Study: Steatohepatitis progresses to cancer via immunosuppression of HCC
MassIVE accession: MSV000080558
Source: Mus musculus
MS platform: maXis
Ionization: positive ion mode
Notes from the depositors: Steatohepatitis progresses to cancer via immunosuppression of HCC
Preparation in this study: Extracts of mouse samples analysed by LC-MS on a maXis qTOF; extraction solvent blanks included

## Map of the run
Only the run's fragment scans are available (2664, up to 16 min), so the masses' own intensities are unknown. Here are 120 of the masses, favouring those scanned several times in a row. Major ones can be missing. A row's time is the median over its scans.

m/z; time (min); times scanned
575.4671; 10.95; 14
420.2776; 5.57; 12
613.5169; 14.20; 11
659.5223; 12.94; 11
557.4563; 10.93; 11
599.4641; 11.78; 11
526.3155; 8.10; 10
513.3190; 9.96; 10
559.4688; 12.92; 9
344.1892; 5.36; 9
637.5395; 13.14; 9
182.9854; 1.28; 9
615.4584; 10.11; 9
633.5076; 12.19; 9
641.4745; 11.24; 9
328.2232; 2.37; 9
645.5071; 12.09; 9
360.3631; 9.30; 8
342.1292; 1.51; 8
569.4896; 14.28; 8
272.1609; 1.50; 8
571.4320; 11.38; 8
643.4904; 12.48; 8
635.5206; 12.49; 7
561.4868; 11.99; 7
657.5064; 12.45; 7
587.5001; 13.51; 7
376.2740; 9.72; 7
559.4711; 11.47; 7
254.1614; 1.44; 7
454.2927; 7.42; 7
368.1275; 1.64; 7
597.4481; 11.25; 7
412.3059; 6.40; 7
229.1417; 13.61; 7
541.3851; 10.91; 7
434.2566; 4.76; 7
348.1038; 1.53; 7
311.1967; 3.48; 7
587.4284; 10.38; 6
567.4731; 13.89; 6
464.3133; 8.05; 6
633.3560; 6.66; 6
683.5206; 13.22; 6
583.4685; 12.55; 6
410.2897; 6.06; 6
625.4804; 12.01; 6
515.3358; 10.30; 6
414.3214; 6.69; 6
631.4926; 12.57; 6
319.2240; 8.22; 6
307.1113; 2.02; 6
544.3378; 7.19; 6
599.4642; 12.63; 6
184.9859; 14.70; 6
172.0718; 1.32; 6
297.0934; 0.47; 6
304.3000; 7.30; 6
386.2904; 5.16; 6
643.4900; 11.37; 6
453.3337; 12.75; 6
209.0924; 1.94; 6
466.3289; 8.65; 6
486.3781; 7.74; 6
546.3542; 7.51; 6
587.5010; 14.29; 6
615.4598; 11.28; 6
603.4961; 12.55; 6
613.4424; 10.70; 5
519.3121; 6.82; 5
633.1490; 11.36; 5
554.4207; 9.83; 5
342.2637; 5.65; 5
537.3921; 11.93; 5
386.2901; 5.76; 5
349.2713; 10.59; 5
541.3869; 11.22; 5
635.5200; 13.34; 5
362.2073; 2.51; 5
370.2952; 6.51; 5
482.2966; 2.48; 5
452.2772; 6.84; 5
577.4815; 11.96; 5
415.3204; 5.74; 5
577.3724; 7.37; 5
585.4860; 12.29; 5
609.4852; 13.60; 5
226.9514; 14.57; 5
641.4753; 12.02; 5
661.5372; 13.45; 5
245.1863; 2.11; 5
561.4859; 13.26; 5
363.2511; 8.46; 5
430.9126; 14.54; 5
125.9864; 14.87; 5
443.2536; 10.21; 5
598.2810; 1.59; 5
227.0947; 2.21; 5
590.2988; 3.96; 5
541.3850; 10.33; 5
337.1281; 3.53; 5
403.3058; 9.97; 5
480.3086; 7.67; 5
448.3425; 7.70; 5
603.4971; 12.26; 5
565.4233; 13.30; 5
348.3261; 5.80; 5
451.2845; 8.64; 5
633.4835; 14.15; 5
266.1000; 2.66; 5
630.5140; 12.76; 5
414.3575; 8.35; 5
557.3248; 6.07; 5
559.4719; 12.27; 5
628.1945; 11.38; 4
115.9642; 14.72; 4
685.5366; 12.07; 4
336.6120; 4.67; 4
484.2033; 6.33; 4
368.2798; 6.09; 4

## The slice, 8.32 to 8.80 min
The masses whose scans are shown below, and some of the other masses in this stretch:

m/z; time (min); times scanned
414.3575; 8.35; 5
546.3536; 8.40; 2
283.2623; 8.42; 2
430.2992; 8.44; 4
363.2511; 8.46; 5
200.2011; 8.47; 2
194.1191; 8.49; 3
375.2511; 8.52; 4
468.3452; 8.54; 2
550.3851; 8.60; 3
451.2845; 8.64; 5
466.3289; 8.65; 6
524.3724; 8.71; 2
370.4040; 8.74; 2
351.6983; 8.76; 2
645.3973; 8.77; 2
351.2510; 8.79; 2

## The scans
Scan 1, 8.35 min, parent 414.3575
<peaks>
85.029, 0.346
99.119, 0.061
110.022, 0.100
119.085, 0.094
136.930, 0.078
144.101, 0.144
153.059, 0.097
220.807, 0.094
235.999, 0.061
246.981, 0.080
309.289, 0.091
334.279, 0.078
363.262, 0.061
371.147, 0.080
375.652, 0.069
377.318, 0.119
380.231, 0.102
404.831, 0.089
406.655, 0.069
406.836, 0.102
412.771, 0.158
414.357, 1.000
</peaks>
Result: Tentative composition C24H48NO4+.

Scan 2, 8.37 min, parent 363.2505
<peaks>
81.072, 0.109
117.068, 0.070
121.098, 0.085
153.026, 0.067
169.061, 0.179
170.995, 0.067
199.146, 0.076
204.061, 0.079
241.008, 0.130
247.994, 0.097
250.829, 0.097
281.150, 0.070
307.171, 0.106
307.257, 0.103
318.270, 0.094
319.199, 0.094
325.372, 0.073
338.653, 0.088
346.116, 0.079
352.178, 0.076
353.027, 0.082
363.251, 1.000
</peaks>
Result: Tentative composition C22H35O4+. A better scan would help confirm this.

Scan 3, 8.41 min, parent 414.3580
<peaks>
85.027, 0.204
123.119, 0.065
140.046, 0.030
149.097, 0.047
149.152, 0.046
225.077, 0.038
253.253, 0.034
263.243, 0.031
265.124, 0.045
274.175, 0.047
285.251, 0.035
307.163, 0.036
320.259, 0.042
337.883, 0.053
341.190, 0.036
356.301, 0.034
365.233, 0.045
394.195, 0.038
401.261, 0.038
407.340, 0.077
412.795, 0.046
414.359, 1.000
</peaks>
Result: Tentative composition C24H48NO4+.

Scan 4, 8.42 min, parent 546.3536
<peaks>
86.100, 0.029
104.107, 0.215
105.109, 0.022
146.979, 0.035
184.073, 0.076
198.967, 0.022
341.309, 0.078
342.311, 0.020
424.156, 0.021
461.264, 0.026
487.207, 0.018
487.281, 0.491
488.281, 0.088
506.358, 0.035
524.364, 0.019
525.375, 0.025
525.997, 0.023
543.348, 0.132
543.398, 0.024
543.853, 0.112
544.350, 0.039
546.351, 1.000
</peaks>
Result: Tentatively the lipid LPC 18:0 (C26H54NO7P, [M+Na]+).
Peaks:
- 104.107 = C5H14NO+
- 461.264 = C21H43NaO7P+
- 487.281 = C23H45NaO7P+
- 546.351 = C26H54NNaO7P+ precursor

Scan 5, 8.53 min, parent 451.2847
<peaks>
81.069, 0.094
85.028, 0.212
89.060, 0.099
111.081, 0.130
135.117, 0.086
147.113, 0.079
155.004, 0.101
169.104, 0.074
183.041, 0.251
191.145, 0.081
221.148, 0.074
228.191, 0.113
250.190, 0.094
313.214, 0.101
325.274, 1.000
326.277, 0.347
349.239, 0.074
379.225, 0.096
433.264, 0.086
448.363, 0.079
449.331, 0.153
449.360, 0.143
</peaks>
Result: Tentatively the lipid LPA 19:1 (C22H43O7P, [M+H]+). A better scan would help confirm this.
Peaks:
- 81.069 = C6H9+
- 85.028 = C4H5O2+
- 89.060 = C4H9O2+
- 111.081 = C7H11O+
- 135.117 = C10H15+
- 183.041 = C5H12O5P+
- 191.145 = C13H19O+
- 325.274 = C20H37O3+
- 349.239 = C21H33O4+
- 379.225 = C18H36O6P+

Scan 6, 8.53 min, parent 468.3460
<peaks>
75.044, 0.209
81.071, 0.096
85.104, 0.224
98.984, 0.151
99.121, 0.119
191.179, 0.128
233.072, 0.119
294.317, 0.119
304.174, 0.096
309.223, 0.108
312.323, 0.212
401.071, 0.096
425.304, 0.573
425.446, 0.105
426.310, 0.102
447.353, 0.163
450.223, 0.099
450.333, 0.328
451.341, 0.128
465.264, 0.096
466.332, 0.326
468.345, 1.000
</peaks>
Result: The ion is C23H51NO6P+. A better scan would help confirm this.

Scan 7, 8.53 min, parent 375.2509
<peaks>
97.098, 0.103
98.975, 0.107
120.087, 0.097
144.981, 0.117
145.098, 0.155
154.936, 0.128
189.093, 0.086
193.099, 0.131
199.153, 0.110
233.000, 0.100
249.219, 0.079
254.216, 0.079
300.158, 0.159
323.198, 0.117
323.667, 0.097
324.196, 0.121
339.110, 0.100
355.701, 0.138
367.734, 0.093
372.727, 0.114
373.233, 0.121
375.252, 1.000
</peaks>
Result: Tentative composition C21H36NaO4+. A better scan would help confirm this.

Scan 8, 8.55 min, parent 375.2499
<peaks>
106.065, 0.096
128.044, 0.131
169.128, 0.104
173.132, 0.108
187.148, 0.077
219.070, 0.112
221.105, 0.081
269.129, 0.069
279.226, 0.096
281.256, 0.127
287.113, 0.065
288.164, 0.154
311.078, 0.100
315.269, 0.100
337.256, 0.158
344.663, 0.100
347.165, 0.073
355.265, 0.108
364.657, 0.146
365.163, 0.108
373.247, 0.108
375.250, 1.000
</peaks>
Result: Tentative composition C21H36NaO4+. A better scan would help confirm this.

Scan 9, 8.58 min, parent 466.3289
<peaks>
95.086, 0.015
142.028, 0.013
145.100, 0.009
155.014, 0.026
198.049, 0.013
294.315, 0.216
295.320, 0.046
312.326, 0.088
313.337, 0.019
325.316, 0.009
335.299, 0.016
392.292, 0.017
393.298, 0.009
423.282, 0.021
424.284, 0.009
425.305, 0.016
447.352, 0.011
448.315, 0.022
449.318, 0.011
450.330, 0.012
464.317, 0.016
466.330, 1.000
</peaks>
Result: C23H49NO6P+; most likely C23H48NO6P as [M+H]+. No structure assigned. Likely class: Glycerophospholipids.
Peaks:
- 95.086 = C7H11+
- 145.100 = C11H13+
- 294.315 = C20H40N+
- 312.326 = C20H42NO+
- 392.292 = C20H43NO4P+
- 425.305 = C21H46O6P+
- 448.315 = C23H47NO5P+
- 466.330 = C23H49NO6P+ precursor

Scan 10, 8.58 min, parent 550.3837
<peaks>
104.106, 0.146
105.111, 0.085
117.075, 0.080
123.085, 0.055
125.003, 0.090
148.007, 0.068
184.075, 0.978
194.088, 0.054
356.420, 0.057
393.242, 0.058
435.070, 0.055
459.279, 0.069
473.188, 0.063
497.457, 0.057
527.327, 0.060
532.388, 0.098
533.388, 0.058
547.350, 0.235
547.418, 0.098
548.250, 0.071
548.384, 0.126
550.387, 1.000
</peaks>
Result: [M+H]+ of LPC 20:1, C28H56NO7P (rule-based lipid annotation). The chain is known only by its carbons and double bonds.
Peaks:
- 104.106 = C5H14NO+
- 393.242 = C19H38O6P+
- 550.387 = C28H57NO7P+ precursor

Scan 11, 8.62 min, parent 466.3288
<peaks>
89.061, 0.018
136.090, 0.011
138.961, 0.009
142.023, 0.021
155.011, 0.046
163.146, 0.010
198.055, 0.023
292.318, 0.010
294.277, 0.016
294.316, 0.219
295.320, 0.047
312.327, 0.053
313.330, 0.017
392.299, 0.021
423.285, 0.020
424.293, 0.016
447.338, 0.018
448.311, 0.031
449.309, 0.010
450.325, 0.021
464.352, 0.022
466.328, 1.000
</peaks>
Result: Tentatively the lipid LPE O-18:1 (C23H48NO6P, [M+H]+).
Peaks:
- 294.277 = C19H36NO+
- 294.316 = C20H40N+
- 312.327 = C20H42NO+
- 423.285 = C21H44O6P+
- 466.328 = C23H49NO6P+ precursor

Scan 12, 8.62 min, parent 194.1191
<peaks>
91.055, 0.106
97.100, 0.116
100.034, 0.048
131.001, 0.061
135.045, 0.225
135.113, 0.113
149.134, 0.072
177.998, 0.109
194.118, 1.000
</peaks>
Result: The ion is C11H16NO2+. A better scan would help confirm this.
Peaks:
- 91.055 = C7H7+
- 97.100 = C7H13+
- 135.045 = C8H7O2+
- 194.118 = C11H16NO2+ precursor

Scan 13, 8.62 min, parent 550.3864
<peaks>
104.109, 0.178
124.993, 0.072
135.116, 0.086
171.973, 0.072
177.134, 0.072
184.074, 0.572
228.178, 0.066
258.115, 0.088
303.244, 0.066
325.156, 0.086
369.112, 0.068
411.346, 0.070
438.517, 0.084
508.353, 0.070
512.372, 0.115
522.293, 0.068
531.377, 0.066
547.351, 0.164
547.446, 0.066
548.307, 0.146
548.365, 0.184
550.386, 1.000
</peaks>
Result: Tentative composition C28H57NO7P+.

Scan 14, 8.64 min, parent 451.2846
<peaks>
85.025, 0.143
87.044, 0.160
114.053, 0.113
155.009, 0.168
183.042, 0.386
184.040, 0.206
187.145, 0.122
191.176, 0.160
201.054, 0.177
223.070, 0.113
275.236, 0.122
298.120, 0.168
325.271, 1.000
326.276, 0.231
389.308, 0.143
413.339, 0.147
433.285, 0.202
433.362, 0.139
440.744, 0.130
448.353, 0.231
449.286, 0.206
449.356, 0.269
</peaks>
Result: Tentative composition C22H44O7P+. A better scan would help confirm this.

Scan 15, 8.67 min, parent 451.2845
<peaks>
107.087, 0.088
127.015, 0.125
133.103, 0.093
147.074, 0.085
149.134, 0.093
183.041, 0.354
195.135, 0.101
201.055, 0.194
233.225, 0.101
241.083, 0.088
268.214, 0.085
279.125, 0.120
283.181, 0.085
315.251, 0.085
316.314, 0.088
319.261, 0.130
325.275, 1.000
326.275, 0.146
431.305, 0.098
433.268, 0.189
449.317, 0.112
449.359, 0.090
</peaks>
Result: Low-mass fragments fit 107.087 C8H11+.

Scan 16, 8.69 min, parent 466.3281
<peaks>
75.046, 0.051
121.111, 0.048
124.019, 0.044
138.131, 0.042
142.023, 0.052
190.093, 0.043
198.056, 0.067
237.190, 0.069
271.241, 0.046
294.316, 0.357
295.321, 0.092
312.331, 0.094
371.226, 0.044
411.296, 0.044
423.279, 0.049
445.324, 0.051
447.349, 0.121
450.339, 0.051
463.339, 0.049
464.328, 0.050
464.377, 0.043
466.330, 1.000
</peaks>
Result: Tentatively the lipid LPE O-18:1 (C23H48NO6P, [M+H]+).

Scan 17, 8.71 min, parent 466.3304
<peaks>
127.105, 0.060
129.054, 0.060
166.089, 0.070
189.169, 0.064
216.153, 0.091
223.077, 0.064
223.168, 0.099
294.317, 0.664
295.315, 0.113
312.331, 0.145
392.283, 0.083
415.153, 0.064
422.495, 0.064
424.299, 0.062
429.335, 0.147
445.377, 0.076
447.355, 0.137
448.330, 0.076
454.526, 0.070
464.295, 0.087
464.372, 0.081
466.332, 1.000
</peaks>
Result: The ion is C23H49NO6P+. A better scan would help confirm this.

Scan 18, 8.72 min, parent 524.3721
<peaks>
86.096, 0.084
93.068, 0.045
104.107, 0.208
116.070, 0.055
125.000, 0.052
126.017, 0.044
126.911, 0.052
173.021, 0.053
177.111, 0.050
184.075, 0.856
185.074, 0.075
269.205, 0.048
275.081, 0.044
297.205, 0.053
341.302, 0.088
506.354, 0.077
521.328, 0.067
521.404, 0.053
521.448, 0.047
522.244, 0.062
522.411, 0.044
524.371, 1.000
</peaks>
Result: Lipid: LPC 18:0 (C26H54NO7P, [M+H]+). Branching and the place of the chain on the backbone are not determined.
Peaks:
- 86.096 = C5H12N+
- 104.107 = C5H14NO+
- 116.070 = C5H10NO2+
- 125.000 = C2H6O4P+
- 126.017 = C5H4NO3+
- 184.075 = C12H10NO+
- 341.302 = C21H41O3+
- 524.371 = C26H55NO7P+ precursor

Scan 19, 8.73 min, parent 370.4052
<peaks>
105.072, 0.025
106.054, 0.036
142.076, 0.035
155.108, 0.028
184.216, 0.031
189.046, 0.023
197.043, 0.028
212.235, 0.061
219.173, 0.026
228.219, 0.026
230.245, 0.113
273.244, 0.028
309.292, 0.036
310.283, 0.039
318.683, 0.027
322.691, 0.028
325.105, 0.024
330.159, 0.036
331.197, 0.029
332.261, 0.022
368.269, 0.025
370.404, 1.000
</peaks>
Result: Tentative composition C24H52NO+.

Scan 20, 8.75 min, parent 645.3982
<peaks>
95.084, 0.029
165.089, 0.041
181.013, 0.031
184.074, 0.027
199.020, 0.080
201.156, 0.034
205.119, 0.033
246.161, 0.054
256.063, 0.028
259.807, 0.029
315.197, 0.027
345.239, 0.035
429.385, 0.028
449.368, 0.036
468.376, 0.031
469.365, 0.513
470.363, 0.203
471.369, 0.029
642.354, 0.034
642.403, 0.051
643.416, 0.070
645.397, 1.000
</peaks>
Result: Tentative composition C35H58NaO9+. A better scan would help confirm this.
Peaks:
- 165.089 = C8H14NaO2+
- 199.020 = C6H8NaO6+
- 205.119 = C11H18NaO2+
- 315.197 = C20H27O3+
- 469.365 = C29H50NaO3+
- 645.397 = C35H58NaO9+ precursor

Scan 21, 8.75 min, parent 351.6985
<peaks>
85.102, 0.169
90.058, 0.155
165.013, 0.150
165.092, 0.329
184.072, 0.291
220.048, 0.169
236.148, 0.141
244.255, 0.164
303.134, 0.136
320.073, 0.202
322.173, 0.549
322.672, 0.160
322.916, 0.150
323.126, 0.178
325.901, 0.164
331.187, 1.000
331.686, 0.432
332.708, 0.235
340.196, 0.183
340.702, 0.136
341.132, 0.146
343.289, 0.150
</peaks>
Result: Low-mass fragments fit 85.102 C6H13+.

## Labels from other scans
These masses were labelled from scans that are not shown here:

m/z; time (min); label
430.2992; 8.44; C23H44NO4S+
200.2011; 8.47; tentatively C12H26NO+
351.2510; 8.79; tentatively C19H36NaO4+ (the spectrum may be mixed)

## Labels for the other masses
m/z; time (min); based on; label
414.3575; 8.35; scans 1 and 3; tentatively C24H48NO4+
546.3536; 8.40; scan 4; tentatively LPC 18:0, C26H54NO7P [M+Na]+
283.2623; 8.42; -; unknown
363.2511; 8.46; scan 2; tentatively C22H35O4+
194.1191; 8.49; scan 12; probably C11H16NO2+
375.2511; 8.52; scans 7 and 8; tentatively C21H36NaO4+
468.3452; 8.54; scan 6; probably C23H51NO6P+
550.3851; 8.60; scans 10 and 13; LPC 20:1, C28H56NO7P [M+H]+
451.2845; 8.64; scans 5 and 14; tentatively LPA 19:1, C22H43O7P [M+H]+
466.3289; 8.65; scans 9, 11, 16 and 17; tentatively LPE O-18:1, C23H48NO6P [M+H]+
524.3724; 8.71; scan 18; LPC 18:0, C26H54NO7P [M+H]+
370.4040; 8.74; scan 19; tentatively C24H52NO+
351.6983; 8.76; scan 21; unknown
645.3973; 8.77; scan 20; tentatively C35H58NaO9+